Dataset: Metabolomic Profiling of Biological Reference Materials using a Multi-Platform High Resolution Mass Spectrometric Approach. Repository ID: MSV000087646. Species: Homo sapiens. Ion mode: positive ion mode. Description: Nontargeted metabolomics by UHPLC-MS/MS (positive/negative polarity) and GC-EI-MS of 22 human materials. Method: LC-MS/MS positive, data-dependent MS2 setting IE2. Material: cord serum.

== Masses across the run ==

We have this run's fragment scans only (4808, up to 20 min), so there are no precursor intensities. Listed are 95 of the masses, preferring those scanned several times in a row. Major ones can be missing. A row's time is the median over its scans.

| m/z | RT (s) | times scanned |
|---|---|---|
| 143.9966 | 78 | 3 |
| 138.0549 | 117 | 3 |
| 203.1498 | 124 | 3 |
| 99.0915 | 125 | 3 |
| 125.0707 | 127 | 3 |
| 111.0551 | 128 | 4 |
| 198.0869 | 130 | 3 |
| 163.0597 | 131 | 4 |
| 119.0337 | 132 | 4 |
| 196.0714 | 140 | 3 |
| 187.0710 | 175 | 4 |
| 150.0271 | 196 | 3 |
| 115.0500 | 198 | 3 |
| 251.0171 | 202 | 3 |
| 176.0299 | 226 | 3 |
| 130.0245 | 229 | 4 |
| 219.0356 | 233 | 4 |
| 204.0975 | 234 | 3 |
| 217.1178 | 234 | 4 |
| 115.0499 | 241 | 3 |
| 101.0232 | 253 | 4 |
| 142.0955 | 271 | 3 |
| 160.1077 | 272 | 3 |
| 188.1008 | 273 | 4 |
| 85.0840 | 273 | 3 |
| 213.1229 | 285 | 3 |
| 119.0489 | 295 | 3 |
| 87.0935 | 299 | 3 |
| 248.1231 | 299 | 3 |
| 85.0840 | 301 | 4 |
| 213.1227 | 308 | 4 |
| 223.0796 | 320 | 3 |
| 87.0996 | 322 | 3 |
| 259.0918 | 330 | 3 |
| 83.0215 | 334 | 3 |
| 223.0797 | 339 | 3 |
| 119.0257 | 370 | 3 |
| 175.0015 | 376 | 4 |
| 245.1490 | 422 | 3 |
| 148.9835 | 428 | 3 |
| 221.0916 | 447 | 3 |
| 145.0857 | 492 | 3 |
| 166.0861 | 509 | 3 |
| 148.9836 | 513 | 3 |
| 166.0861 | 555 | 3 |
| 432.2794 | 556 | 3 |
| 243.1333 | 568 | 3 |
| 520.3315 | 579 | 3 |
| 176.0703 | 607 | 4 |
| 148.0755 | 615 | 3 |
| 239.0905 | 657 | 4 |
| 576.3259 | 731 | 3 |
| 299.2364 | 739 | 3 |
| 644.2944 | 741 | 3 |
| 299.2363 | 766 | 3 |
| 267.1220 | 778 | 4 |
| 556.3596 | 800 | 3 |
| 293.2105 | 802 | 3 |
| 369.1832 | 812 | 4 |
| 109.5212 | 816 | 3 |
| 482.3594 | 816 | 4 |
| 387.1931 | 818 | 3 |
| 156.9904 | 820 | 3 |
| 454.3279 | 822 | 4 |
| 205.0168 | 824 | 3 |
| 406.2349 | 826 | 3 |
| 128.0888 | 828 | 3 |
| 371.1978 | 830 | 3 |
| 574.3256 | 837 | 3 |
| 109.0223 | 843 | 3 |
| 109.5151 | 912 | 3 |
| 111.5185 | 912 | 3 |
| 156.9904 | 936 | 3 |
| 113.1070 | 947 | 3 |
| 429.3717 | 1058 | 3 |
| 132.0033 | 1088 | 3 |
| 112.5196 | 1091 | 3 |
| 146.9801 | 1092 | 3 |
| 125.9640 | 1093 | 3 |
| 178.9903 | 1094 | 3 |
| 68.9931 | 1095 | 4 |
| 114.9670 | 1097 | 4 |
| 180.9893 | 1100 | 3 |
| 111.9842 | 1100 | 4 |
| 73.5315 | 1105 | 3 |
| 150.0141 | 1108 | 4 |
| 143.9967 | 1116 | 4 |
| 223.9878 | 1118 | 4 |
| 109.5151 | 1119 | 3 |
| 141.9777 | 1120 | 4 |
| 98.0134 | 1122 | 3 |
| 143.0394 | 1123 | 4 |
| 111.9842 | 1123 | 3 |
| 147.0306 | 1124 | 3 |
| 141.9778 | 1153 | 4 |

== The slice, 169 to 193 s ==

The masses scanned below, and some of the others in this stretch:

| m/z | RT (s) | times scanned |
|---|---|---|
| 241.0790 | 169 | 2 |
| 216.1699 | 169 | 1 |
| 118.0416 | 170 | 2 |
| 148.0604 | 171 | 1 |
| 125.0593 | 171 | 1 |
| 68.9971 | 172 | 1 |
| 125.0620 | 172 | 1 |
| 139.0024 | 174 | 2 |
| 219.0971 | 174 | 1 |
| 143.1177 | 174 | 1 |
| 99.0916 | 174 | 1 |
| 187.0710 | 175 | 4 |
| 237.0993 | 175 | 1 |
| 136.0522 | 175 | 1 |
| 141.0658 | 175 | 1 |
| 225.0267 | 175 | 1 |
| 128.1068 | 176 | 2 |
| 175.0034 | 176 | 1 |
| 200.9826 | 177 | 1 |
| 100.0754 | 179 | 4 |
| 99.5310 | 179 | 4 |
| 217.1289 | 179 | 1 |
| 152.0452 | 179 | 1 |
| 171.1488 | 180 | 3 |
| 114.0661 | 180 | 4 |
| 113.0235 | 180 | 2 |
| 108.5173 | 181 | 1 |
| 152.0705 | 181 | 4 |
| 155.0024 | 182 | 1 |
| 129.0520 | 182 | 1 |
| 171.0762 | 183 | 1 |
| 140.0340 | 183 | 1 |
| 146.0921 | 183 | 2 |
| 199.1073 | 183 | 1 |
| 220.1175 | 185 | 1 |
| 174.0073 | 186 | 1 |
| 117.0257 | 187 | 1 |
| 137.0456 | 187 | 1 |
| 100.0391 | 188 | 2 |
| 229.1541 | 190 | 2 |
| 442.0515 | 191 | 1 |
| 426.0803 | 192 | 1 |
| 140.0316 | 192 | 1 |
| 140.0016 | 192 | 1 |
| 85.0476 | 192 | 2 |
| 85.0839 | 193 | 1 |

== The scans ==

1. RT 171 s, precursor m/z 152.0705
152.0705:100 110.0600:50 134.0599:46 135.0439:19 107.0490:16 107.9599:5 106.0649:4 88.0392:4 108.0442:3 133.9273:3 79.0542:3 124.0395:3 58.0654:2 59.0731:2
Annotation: Composition C8H10NO2+; not identified further.
Assigned peaks: 79.0542 = C6H7+ loss of C2H3NO2 | 88.0392 = C3H6NO2+ loss of C5H4 | 106.0649 = C7H8N+ loss of CH2O2 | 107.0490 = C7H7O+ loss of CH3NO | 108.0442 = C6H6NO+ loss of C2H4O | 110.0600 = C6H8NO+ loss of C2H2O | 124.0395 = C6H6NO2+ loss of C2H4 | 134.0599 = C8H8NO+ loss of H2O | 135.0439 = C8H7O2+ loss of NH3 | 152.0705 = C8H10NO2+ precursor

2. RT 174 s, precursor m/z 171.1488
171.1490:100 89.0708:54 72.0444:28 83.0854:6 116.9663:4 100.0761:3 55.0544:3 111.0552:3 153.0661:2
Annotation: Likely formula C9H18N2O ([M+H]+, ion C9H19N2O+).
Structure candidates for C9H18N2O [M+H]+, most likely first: 0.27 3-Cyclohexyl-1,1-dimethylurea, CN(C)C(=O)NC1CCCCC1 | 0.73 other
Assigned peaks: 55.0544 = C4H7+ | 72.0444 = C3H6NO+ loss of C6H13N | 83.0854 = C6H11+ loss of C3H8N2O | 89.0708 = C3H9N2O+ loss of C6H10 | 100.0761 = C5H10NO+ loss of C4H9N | 171.1490 = C9H19N2O+ precursor

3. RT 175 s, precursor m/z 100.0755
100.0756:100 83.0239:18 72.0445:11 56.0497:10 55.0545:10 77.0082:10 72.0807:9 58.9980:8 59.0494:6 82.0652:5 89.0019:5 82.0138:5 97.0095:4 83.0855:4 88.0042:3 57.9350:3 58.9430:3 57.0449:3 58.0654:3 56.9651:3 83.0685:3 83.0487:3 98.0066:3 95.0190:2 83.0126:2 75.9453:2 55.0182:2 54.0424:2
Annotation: Composition C5H10NO+; not identified further. This scan alone may not settle the call.

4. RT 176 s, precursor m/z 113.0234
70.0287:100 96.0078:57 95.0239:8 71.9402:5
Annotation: Ion formula probably C5H5O3+.

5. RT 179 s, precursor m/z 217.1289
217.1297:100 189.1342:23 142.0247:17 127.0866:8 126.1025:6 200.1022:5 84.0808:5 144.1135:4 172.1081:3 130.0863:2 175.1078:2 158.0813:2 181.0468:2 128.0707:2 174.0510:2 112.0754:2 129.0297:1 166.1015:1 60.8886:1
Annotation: Likely formula C8H16N4O3 ([M+H]+, ion C8H17N4O3+). Class: Carboxylic acids and derivatives.
Structure candidates for C8H16N4O3 [M+H]+, most likely first: 0.21 6-(diaminomethylideneamino)-2-formamidohexanoic acid, N=C(N)NCCCCC(NC=O)C(=O)O (in silico) | 0.79 other
Assigned peaks: 84.0808 = C5H10N+ | 112.0754 = C6H10NO+ | 126.1025 = C6H12N3+ loss of C2H5NO3 | 127.0866 = C6H11N2O+ loss of C2H6N2O2 | 128.0707 = C6H10NO2+ loss of C2H7N3O | 129.0297 = C4H5N2O3+ loss of C4H12N2 | 130.0863 = C6H12NO2+ loss of C2H5N3O | 144.1135 = C6H14N3O+ loss of C2H3NO2 | 158.0813 = C7H12NO3+ loss of CH5N3 | 172.1081 = C7H14N3O2+ loss of CH3NO | 175.1078 = C7H15N2O3+ loss of CH2N2 | 189.1342 = C7H17N4O2+ loss of CO | 200.1022 = C8H14N3O3+ loss of NH3 | 217.1297 = C8H17N4O3+ precursor

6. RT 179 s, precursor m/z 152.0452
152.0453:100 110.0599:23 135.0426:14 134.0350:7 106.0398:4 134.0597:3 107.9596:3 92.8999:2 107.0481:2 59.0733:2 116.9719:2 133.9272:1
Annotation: Likely formula C6H5N3O2 ([M+H]+, ion C6H6N3O2+).

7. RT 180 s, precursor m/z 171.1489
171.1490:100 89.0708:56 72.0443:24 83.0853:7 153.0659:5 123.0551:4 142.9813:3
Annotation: Likely formula C9H18N2O ([M+H]+, ion C9H19N2O+).
Structure candidates for C9H18N2O [M+H]+, most likely first: 0.40 3-Cyclohexyl-1,1-dimethylurea, CN(C)C(=O)NC1CCCCC1 | 0.60 other
Assigned peaks: 72.0443 = C3H6NO+ loss of C6H13N | 83.0853 = C6H11+ loss of C3H8N2O | 89.0708 = C3H9N2O+ loss of C6H10 | 171.1490 = C9H19N2O+ precursor

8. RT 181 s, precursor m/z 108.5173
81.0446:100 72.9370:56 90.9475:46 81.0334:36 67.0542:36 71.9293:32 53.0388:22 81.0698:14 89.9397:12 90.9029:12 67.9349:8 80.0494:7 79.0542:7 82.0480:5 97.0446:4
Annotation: No annotation.

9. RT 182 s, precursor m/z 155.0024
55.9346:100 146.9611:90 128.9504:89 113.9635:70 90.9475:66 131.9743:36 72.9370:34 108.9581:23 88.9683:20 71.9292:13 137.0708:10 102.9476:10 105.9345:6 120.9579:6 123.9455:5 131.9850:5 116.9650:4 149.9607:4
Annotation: Reads as inorganic or metal-containing ion.

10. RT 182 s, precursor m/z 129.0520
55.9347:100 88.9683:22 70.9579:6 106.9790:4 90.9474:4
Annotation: Ion formula probably C4H10NaO3+. Another ion of the same compound would help confirm this. Much of the strong signal is not assigned to this ion.

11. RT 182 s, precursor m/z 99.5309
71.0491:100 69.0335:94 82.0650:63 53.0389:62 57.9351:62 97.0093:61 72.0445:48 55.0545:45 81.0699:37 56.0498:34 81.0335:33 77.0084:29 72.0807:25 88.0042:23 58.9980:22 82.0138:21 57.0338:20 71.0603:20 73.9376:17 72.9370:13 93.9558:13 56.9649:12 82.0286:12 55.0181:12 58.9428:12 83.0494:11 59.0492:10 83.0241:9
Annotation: Unknown.

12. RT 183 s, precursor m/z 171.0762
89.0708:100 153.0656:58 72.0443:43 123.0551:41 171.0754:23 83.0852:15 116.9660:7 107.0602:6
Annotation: Composition C7H11N2O3+; not identified further.
Structure candidates for C7H10N2O3 [M+H]+, most likely first: 0.34 1-pyrazin-2-ylpropane-1,2,3-triol, OCC(O)C(O)c1cnccn1 | 0.23 Xylose-derived imidazole, OC1Cn2ccnc2C(O)C1O | 0.43 other
Assigned peaks: 72.0443 = C3H6NO+ loss of C4H5NO2 | 83.0852 = C6H11+ loss of CN2O3 | 89.0708 = C3H9N2O+ loss of C4H2O2 | 107.0602 = C6H7N2+ loss of CH2O2 + H2O | 123.0551 = C6H7N2O+ loss of CH4O2 | 153.0656 = C7H9N2O2+ loss of H2O | 171.0754 = C7H11N2O3+ precursor

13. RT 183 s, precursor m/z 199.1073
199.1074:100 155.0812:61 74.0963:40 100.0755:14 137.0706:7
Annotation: Composition C9H15N2O3+; not identified further.
Assigned peaks: 74.0963 = C4H12N+ | 100.0755 = C5H10NO+ loss of C4H5NO2 | 137.0706 = C7H9N2O+ loss of C2H6O2 | 155.0812 = C7H11N2O2+ loss of C2H4O | 199.1074 = C9H15N2O3+ precursor

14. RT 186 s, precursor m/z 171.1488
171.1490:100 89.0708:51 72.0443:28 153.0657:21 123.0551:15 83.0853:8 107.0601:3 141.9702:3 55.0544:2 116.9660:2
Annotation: Likely formula C9H18N2O ([M+H]+, ion C9H19N2O+).
Structure candidates for C9H18N2O [M+H]+, most likely first: 0.39 3-Cyclohexyl-1,1-dimethylurea, CN(C)C(=O)NC1CCCCC1 | 0.61 other
Assigned peaks: 55.0544 = C4H7+ | 72.0443 = C3H6NO+ loss of C6H13N | 83.0853 = C6H11+ loss of C3H8N2O | 89.0708 = C3H9N2O+ loss of C6H10 | 171.1490 = C9H19N2O+ precursor

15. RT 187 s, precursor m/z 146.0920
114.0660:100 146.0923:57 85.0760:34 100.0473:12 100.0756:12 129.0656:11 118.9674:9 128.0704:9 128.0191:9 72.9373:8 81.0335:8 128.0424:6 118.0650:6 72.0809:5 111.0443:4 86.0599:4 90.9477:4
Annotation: Likely formula C5H11N3O2 ([M+H]+, ion C5H12N3O2+). Class: Carboxylic acids and derivatives.
Assigned peaks: 72.0809 = C4H10N+ loss of CH2N2O2 | 85.0760 = C4H9N2+ loss of CH3NO2 | 86.0599 = C4H8NO+ loss of CH4N2O | 114.0660 = C4H8N3O+ loss of CH4O | 129.0656 = C5H9N2O2+ loss of NH3 | 146.0923 = C5H12N3O2+ precursor

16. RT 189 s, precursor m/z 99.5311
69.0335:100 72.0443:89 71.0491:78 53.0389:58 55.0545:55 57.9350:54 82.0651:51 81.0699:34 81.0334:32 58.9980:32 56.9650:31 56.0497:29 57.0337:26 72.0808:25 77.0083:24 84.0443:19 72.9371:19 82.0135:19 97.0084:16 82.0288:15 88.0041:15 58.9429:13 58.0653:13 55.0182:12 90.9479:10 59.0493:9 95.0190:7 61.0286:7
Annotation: No confident match or formula.

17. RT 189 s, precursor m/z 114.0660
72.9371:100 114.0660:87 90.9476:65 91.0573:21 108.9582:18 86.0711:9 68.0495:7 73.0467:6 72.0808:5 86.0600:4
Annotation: Composition C4H8N3O+; not identified further. This scan alone may not settle the call. Much of the strong signal is not assigned to this ion.

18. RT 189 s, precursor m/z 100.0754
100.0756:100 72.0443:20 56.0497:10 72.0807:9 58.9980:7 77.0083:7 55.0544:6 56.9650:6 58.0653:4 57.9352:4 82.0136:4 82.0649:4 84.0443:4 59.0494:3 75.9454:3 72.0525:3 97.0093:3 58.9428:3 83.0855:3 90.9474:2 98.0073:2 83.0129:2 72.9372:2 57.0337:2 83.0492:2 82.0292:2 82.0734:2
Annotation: Composition C5H10NO+; not identified further.
Assigned peaks: 55.0544 = C4H7+ loss of CH3NO | 56.0497 = C3H6N+ loss of C2H4O | 57.0337 = C3H5O+ loss of C2H5N | 58.0653 = C3H8N+ loss of C2H2O | 59.0494 = C3H7O+ loss of C2H3N | 72.0443 = C3H6NO+ loss of C2H4 | 72.0807 = C4H10N+ loss of CO | 82.0649 = C5H8N+ loss of H2O | 83.0492 = C5H7O+ loss of NH3 | 84.0443 = C4H6NO+ loss of CH4 | 100.0756 = C5H10NO+ precursor

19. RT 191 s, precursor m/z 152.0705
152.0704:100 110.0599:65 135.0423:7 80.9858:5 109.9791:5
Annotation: Likely formula C8H9NO2 ([M+H]+, ion C8H10NO2+).
Structure candidates for C8H9NO2 [M+H]+, most likely first: 0.30 Acetaminophen, CC(=O)Nc1ccc(O)cc1 | 0.70 other
Assigned peaks: 110.0599 = C6H8NO+ loss of C2H2O | 152.0704 = C8H10NO2+ precursor

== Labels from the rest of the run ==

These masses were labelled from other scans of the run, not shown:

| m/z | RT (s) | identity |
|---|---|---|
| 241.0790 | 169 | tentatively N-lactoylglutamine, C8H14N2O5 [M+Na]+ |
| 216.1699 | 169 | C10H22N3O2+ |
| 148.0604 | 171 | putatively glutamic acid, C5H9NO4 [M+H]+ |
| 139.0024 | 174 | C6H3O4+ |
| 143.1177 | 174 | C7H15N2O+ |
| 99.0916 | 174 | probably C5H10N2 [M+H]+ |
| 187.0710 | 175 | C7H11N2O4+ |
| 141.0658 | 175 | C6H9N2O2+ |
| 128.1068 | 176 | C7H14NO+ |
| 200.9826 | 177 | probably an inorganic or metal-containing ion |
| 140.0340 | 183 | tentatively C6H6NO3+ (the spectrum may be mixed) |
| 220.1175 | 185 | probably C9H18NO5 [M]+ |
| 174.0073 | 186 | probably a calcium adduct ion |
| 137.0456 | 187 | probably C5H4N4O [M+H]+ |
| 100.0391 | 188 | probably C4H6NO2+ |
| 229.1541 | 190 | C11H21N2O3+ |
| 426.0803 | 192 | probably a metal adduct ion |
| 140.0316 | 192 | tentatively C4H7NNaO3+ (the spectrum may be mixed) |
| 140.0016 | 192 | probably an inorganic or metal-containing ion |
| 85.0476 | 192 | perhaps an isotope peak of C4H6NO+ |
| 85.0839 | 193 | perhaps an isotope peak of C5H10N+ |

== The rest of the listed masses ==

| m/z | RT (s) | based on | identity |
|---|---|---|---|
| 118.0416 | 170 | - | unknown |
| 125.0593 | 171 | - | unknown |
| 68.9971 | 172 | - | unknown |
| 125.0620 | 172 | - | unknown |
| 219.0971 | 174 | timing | probably [M+H]+ of the molecule that gives 241.0790 (tentatively N-lactoylglutamine) |
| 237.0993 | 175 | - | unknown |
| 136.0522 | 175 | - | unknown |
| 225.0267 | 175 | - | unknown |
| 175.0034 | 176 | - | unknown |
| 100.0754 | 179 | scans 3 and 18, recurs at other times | probably C5H10NO+ (perhaps background, or a peak's tail) |
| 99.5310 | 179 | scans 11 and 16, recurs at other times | unknown (perhaps background, or a peak's tail) |
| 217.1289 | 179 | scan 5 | probably C8H16N4O3 [M+H]+ |
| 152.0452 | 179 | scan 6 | probably C6H5N3O2 [M+H]+ |
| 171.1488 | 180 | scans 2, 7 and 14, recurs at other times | probably C9H18N2O [M+H]+ (perhaps background, or a peak's tail) |
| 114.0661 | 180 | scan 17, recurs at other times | probably C4H8N3O+ (the spectrum may be mixed) (perhaps background, or a peak's tail) |
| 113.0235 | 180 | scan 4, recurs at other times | tentatively C5H5O3+ (perhaps background, or a peak's tail) |
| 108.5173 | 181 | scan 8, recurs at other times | unknown (perhaps background, or a peak's tail) |
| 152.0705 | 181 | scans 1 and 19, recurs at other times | probably C8H9NO2 [M+H]+ (perhaps background, or a peak's tail) |
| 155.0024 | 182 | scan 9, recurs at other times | probably an inorganic or metal-containing ion (perhaps background, or a peak's tail) |
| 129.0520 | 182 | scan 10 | tentatively C4H10NaO3+ (the spectrum may be mixed) |
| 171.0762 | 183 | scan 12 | C7H11N2O3+ |
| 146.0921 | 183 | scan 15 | probably C5H11N3O2 [M+H]+ |
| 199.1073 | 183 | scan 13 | C9H15N2O3+ |
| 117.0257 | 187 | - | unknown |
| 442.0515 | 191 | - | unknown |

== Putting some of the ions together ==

- At 169 s, 2 masses probably come from one molecule, tentatively N-lactoylglutamine (C8H14N2O5): 241.0790 [M+Na]+ and 219.0971 [M+H]+.